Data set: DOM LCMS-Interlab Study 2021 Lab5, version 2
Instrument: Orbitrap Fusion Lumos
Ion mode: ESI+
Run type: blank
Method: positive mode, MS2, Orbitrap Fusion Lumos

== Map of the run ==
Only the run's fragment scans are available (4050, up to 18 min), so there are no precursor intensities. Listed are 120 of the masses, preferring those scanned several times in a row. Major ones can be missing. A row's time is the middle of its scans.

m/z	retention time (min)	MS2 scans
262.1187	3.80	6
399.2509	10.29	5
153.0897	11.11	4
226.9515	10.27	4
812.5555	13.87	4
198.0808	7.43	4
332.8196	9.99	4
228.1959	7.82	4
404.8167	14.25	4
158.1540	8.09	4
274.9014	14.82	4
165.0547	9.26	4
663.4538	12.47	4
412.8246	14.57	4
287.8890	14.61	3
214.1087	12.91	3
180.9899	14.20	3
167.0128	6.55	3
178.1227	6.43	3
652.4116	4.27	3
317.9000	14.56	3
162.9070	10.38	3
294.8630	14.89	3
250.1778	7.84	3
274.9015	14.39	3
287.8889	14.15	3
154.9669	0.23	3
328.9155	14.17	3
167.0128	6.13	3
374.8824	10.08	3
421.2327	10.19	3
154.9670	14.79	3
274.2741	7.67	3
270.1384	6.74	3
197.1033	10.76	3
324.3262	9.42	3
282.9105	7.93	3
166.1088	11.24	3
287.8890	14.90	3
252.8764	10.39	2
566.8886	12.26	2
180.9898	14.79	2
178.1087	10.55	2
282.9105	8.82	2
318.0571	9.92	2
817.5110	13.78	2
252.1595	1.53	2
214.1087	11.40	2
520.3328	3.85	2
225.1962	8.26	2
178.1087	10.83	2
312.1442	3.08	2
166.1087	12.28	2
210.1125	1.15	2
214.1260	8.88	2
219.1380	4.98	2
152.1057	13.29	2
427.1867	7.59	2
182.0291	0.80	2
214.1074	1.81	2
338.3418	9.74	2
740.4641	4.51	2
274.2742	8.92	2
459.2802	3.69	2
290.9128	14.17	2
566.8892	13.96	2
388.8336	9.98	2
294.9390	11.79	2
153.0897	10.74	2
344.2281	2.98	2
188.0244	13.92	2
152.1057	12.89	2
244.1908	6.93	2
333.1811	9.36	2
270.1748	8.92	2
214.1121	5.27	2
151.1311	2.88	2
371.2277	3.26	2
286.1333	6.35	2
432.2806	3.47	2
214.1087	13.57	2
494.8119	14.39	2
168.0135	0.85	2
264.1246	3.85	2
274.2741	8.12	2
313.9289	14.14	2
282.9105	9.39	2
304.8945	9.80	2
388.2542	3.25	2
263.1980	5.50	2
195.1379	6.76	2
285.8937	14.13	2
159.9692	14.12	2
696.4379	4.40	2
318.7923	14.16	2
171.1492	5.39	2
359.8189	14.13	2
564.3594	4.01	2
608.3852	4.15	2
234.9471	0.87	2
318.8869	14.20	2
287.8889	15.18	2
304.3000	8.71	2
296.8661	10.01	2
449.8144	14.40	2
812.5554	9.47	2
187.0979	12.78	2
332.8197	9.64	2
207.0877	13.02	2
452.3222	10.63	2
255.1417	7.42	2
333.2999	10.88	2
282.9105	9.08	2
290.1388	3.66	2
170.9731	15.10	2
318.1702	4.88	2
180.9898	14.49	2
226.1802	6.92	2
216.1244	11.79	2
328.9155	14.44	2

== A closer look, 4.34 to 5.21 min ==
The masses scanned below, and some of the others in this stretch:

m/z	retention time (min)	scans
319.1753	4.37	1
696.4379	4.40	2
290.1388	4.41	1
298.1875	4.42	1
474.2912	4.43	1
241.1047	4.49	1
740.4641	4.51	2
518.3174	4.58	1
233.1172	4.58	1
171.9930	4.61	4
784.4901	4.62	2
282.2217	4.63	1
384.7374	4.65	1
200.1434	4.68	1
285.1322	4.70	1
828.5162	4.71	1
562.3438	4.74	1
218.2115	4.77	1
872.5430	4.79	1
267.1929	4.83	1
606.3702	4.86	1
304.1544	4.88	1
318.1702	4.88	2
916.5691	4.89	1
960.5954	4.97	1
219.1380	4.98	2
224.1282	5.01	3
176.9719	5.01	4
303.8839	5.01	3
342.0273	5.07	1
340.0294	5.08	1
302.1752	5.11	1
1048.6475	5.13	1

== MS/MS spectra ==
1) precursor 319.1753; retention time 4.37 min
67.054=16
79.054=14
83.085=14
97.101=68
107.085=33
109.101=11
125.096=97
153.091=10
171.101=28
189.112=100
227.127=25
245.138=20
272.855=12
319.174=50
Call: C15H27O7+; most likely C15H26O7 as [M+H]+. No structure assigned. (p = 0.95).
Fragment ions: 67.054: C5H7+; 79.054: C6H7+; 83.085: C6H11+; 97.101: C7H13+; 107.085: C8H11+; 109.101: C8H13+; 125.096: C8H13O+; 153.091: C9H13O2+; 171.101: C9H15O3+; 189.112: C9H17O4+; 227.127: C12H19O4+ loss of C3H8O3; 245.138: C12H21O5+ loss of C3H6O2; 319.174: C15H27O7+ precursor

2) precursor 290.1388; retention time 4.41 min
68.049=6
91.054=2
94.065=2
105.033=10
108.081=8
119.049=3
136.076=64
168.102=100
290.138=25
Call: [M+H]+, C16H19NO4, COC(=O)C1C2CCC(CC1OC(=O)c1ccccc1)N2, Norcocaine [level 2].
Fragment ions: 68.049: C4H6N+; 91.054: C7H7+; 94.065: C6H8N+; 105.033: C7H5O+ benzoyl; 108.081: C7H10N+; 119.049: C8H7O+; 136.076: C8H10NO+; 168.102: C9H14NO2+ from *C1CC2CCC(N2)C1C(=O)OC; 290.138: C16H20NO4+ precursor

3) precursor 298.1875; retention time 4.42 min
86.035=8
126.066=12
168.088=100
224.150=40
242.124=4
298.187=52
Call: C13H24N5O3+; most likely C13H23N5O3 as [M+H]+. No structure assigned. (p = 0.83).
Fragment ions: 126.066: C5H8N3O+; 168.088: C6H10N5O+; 224.150: C10H18N5O+ loss of C3H6O2; 298.187: C13H24N5O3+ precursor

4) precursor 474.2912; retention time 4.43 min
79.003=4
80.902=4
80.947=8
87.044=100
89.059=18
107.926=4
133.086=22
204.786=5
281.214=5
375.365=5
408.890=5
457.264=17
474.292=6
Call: C20H44NO11+; most likely C20H40O11 as [M+NH4]+. No structure assigned. (p = 0.96).
Possible structures for C20H40O11 [M+NH4]+ (probability): CC(=O)OCCOCCOCCOCCOCCOCCOCCOCCOCCO (in silico), p=0.23; not listed, p=0.77
Fragment ions: 87.044: C4H7O2+; 89.059: C4H9O2+; 133.086: C6H13O3+; 457.264: C20H41O11+ loss of NH3; 474.292: C20H44NO11+ precursor

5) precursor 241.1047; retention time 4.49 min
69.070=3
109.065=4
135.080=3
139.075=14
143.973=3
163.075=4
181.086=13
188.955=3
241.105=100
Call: Low-mass fragments fit 135.080 C9H11O+, 69.070 C5H9+. Candidate ion formulas, none certain: C10H18NaO5+, score 0.21.

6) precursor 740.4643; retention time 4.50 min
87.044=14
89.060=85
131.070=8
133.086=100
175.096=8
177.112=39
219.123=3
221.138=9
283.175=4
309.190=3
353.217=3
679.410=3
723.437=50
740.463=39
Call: [M+NH4]+ of C32H66O17; best candidate, uncertain: HO-PEG16-OH, OCCOCCOCCOCCOCCOCCOCCOCCOCCOCCOCCOCCOCCOCCOCCOCCO. (p = 0.68). Likely class: Organooxygen compounds.
Possible structures for C32H66O17 [M+NH4]+ (probability): HO-PEG16-OH, OCCOCCOCCOCCOCCOCCOCCOCCOCCOCCOCCOCCOCCOCCOCCOCCO, p=0.68; not listed, p=0.32
Fragment ions: 87.044: C4H7O2+; 89.060: C4H9O2+; 131.070: C6H11O3+; 133.086: C6H13O3+; 175.096: C8H15O4+; 177.112: C8H17O4+; 221.138: C10H21O5+; 283.175: C12H27O7+; 723.437: C32H67O17+ loss of NH3; 740.463: C32H70NO17+ precursor

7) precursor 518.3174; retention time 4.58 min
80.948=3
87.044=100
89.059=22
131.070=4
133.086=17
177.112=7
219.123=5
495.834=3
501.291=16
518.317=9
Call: C22H48NO12+; most likely C22H44O12 as [M+NH4]+. No structure assigned. (p = 0.99).
Possible structures for C22H44O12 [M+NH4]+ (probability): CC(=O)OCCOCCOCCOCCOCCOCCOCCOCCOCCOCCO (in silico), p=0.21; COC(=O)CCOCCOCCOCCOCCOCCOCCOCCOCCOCCO, p=0.03; not listed, p=0.76
Fragment ions: 87.044: C4H7O2+; 89.059: C4H9O2+; 131.070: C6H11O3+; 133.086: C6H13O3+; 177.112: C8H17O4+; 219.123: C10H19O5+; 501.291: C22H45O12+ loss of NH3; 518.317: C22H48NO12+ precursor

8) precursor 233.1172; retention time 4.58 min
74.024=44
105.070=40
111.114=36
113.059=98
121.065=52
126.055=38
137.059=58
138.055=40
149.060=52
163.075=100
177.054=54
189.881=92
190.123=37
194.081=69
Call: Ion formula probably C14H17O3+. (p = 0.83).
Fragment ions: 105.070: C8H9+; 113.059: C6H9O2+; 121.065: C8H9O+; 137.059: C8H9O2+ loss of C6H8O; 149.060: C9H9O2+ loss of C5H8O; 163.075: C10H11O2+ loss of C4H6O; 177.054: C10H9O3+ loss of C4H8

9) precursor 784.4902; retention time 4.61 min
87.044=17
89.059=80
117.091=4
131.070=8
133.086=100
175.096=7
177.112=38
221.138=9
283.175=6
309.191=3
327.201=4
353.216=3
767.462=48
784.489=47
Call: [M+NH4]+ of C34H70O18, probably HO-PEG17-OH, OCCOCCOCCOCCOCCOCCOCCOCCOCCOCCOCCOCCOCCOCCOCCOCCOCCO. (p = 0.84). Likely class: Organooxygen compounds.
Possible structures for C34H70O18 [M+NH4]+ (probability): HO-PEG17-OH, OCCOCCOCCOCCOCCOCCOCCOCCOCCOCCOCCOCCOCCOCCOCCOCCOCCO, p=0.84; not listed, p=0.16
Fragment ions: 87.044: C4H7O2+; 89.059: C4H9O2+ from *CCOCCO; 131.070: C6H11O3+; 133.086: C6H13O3+ from *CCOCCOCCO; 175.096: C8H15O4+; 177.112: C8H17O4+ from *CCOCCOCCOCCO; 221.138: C10H21O5+ from *CCOCCOCCOCCOCCO; 283.175: C12H27O7+ from *OCCOCCOCCOCCOCCOCCO; 767.462: C34H71O18+ loss of NH3; 784.489: C34H74NO18+ precursor

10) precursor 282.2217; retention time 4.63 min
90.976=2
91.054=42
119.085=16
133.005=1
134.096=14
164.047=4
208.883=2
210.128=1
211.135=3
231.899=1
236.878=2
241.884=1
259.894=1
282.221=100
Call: C20H28N+; most likely C20H27N as [M+H]+. No structure assigned. (p = 0.99).
Fragment ions: 91.054: C7H7+; 119.085: C9H11+; 134.096: C9H12N+; 282.221: C20H28N+ precursor

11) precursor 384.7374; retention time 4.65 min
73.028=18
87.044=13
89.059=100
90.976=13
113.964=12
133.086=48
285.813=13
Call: Low-mass fragments fit 133.086 C6H13O3+, 89.059 C4H9O2+, 87.044 C4H7O2+, 73.028 C3H5O2+. Possible markers: 133.086 (polyethylene glycol unit), 89.059 (polyethylene glycol unit).

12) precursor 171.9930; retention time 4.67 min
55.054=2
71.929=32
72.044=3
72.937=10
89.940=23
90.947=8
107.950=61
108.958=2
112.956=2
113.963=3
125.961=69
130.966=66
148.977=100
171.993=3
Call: Likely inorganic or metal-containing ion. (p = 0.80)

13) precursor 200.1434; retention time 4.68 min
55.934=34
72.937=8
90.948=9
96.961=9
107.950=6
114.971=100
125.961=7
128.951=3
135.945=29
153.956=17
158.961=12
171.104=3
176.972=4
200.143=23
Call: Likely inorganic or metal-containing ion. (p = 0.80)

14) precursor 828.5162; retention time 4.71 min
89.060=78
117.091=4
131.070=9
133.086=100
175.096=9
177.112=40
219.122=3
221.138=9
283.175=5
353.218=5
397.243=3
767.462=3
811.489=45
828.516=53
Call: [M+NH4]+ of C36H74O19; best candidate, uncertain: OCCOCCOCCOCCOCCOCCOCCOCCOCCOCCOCCOCCOCCOCCOCCOCCOCCOCCO. (p = 0.63). Likely class: Organooxygen compounds.
Possible structures for C36H74O19 [M+NH4]+ (probability): OCCOCCOCCOCCOCCOCCOCCOCCOCCOCCOCCOCCOCCOCCOCCOCCOCCOCCO, p=0.63; not listed, p=0.37
Fragment ions: 89.060: C4H9O2+; 131.070: C6H11O3+; 133.086: C6H13O3+; 175.096: C8H15O4+; 177.112: C8H17O4+; 221.138: C10H21O5+; 283.175: C12H27O7+; 811.489: C36H75O19+ loss of NH3; 828.516: C36H78NO19+ precursor

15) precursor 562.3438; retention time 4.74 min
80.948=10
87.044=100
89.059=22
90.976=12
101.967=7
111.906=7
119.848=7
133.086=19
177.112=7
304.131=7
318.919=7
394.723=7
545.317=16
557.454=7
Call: Ion formula probably C24H52NO13+. (p = 0.81).
Fragment ions: 87.044: C4H7O2+; 89.059: C4H9O2+; 133.086: C6H13O3+; 177.112: C8H17O4+; 545.317: C24H49O13+ loss of NH3

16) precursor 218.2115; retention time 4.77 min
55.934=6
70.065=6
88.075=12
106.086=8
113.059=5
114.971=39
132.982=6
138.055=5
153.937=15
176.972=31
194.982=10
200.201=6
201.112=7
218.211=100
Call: The ion is C12H28NO2+.

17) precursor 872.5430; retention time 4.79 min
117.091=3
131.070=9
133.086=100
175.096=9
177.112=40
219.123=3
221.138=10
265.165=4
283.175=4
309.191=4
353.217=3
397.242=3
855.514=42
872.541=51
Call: [M+NH4]+ of C38H78O20; best candidate, uncertain: OCCOCCOCCOCCOCCOCCOCCOCCOCCOCCOCCOCCOCCOCCOCCOCCOCCOCCOCCO. (p = 0.62).
Possible structures for C38H78O20 [M+NH4]+ (probability): OCCOCCOCCOCCOCCOCCOCCOCCOCCOCCOCCOCCOCCOCCOCCOCCOCCOCCOCCO, p=0.62; not listed, p=0.38
Fragment ions: 131.070: C6H11O3+; 133.086: C6H13O3+; 175.096: C8H15O4+; 177.112: C8H17O4+; 221.138: C10H21O5+; 283.175: C12H27O7+; 855.514: C38H79O20+ loss of NH3; 872.541: C38H82NO20+ precursor

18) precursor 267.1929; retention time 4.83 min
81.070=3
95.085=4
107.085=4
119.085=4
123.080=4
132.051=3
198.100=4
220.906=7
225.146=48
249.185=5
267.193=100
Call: Precursor loses C3H6 to 225.146. Candidate ion formulas, none certain: C14H28NaO3+, score 0.11.

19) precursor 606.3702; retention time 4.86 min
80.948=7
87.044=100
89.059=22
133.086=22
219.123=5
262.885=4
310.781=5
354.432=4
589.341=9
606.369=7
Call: C26H56NO14+; most likely C26H52O14 as [M+NH4]+. No structure assigned. (p = 0.98). Likely class: Carboxylic acids and derivatives.
Possible structures for C26H52O14 [M+NH4]+ (probability): CC(=O)OCCOCCOCCOCCOCCOCCOCCOCCOCCOCCOCCOCCO (in silico), p=0.23; not listed, p=0.77
Fragment ions: 87.044: C4H7O2+; 89.059: C4H9O2+; 133.086: C6H13O3+; 219.123: C10H19O5+; 589.341: C26H53O14+ loss of NH3; 606.369: C26H56NO14+ precursor

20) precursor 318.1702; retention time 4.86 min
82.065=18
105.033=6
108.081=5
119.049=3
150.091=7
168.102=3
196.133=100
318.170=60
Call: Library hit: cocaethylene; C18H23NO4; [M+H]+; CCOC(=O)C1C(OC(=O)c2ccccc2)CC2CCC1N2C.
Fragment ions: 82.065: C5H8N+; 105.033: C7H5O+ benzoyl; 108.081: C7H10N+; 119.049: C8H7O+; 150.091: C9H12NO+; 168.102: C9H14NO2+; 196.133: C11H18NO2+ from *C1CC2CCC(C1C(=O)OCC)N2C; 318.170: C18H24NO4+ precursor

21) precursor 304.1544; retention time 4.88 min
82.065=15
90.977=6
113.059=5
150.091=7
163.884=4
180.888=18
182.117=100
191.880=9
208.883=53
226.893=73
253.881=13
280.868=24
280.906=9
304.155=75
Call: [M+H]+ of C17H21NO4; best candidate, uncertain: Cocaine, COC(=O)C1C(OC(=O)c2ccccc2)CC2CCC1N2C.

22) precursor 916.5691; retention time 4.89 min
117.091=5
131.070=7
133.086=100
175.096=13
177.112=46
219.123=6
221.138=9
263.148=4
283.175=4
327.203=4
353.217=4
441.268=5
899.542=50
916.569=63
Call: C40H86NO21+; most likely C40H82O21 as [M+NH4]+. No structure assigned. (p = 0.70).
Possible structures for C40H82O21 [M+NH4]+ (probability): OCCOCCOCCOCCOCCOCCOCCOCCOCCOCCOCCOCCOCCOCCOCCOCCOCCOCCOCCOCCO, p=0.46; not listed, p=0.54
Fragment ions: 117.091: C6H13O2+; 131.070: C6H11O3+; 133.086: C6H13O3+; 175.096: C8H15O4+; 177.112: C8H17O4+; 219.123: C10H19O5+; 221.138: C10H21O5+; 283.175: C12H27O7+; 353.217: C16H33O8+; 441.268: C20H41O10+; 899.542: C40H83O21+ loss of NH3; 916.569: C40H86NO21+ precursor

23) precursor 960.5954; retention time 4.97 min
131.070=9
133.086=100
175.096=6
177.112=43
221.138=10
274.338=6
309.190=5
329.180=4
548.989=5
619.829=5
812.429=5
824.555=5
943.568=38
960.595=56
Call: C42H90NO22+; most likely C42H86O22 as [M+NH4]+. No structure assigned. (p = 0.84).
Possible structures for C42H86O22 [M+NH4]+ (probability): OCCOCCOCCOCCOCCOCCOCCOCCOCCOCCOCCOCCOCCOCCOCCOCCOCCOCCOCCOCCOCCO, p=0.46; not listed, p=0.54
Fragment ions: 131.070: C6H11O3+; 133.086: C6H13O3+; 175.096: C8H15O4+; 177.112: C8H17O4+; 221.138: C10H21O5+; 309.190: C14H29O7+; 329.180: C13H29O9+; 943.568: C42H87O22+ loss of NH3; 960.595: C42H90NO22+ precursor

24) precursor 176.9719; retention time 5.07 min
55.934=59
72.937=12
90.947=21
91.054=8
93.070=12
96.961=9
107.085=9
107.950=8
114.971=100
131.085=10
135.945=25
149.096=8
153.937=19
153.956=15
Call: Likely inorganic or metal-containing ion. (p = 0.80)

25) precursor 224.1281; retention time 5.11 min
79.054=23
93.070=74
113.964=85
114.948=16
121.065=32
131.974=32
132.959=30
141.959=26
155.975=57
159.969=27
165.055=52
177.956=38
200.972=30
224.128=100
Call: Ion formula probably C12H18NO3+. Much of the strong signal is not assigned to this ion.

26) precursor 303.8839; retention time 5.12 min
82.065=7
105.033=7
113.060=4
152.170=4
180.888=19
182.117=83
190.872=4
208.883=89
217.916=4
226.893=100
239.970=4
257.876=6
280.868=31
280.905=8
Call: Likely inorganic or metal-containing ion. A better scan would help confirm this. (p = 0.78)

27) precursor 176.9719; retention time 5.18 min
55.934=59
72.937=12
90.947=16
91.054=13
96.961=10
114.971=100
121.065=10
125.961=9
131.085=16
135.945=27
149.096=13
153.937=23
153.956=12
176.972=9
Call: Likely inorganic or metal-containing ion. (p = 0.80)

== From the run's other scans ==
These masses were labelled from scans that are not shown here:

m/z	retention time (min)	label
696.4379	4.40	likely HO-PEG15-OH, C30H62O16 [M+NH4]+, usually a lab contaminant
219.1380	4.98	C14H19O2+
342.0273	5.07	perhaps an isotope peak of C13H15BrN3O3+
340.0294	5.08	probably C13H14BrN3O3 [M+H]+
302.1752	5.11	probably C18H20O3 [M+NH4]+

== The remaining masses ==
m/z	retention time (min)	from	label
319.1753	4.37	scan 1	probably C15H26O7 [M+H]+
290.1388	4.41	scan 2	putatively Norcocaine, C16H19NO4 [M+H]+
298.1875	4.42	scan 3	probably C13H23N5O3 [M+H]+
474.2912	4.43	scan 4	probably C20H40O11 [M+NH4]+, in a PEG-type series, so probably a contaminant
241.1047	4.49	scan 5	not assigned
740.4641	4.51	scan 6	tentatively HO-PEG16-OH, C32H66O17 [M+NH4]+, usually a lab contaminant
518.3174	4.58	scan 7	probably C22H44O12 [M+NH4]+, in a PEG-type series, so probably a contaminant
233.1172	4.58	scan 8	tentatively C14H17O3+
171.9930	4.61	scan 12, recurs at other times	probably an inorganic or metal-containing ion (perhaps background, or a peak's tail)
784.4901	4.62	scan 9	likely HO-PEG17-OH, C34H70O18 [M+NH4]+, usually a lab contaminant
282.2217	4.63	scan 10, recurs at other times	probably C20H27N [M+H]+ (perhaps background, or a peak's tail)
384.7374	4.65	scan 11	not assigned
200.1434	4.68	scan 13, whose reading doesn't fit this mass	not assigned
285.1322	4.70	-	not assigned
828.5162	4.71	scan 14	tentatively OCCOCCOCCOCCOCCOCCOCCOCCOCCOCCOCCOCCOCCOCCOCCOCCOCCOCCO, C36H74O19 [M+NH4]+, usually a lab contaminant
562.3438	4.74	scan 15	tentatively C24H52NO13+, in a PEG-type series, so probably a contaminant
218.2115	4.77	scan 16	probably C12H28NO2+
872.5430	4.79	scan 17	tentatively OCCOCCOCCOCCOCCOCCOCCOCCOCCOCCOCCOCCOCCOCCOCCOCCOCCOCCOCCO, C38H78O20 [M+NH4]+, usually a lab contaminant
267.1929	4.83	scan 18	not assigned
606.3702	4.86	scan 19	probably C26H52O14 [M+NH4]+, in a PEG-type series, so probably a contaminant
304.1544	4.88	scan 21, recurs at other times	tentatively Cocaine, C17H21NO4 [M+H]+ (perhaps background, or a peak's tail)
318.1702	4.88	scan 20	putatively cocaethylene, C18H23NO4 [M+H]+
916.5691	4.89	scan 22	probably C40H82O21 [M+NH4]+, in a PEG-type series, so probably a contaminant
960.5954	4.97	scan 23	probably C42H86O22 [M+NH4]+, in a PEG-type series, so probably a contaminant
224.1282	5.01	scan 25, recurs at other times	tentatively C12H18NO3+ (the spectrum may be mixed) (perhaps background, or a peak's tail)
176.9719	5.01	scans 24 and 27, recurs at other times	probably an inorganic or metal-containing ion (perhaps background, or a peak's tail)
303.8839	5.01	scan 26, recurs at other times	probably an inorganic or metal-containing ion (perhaps background, or a peak's tail)
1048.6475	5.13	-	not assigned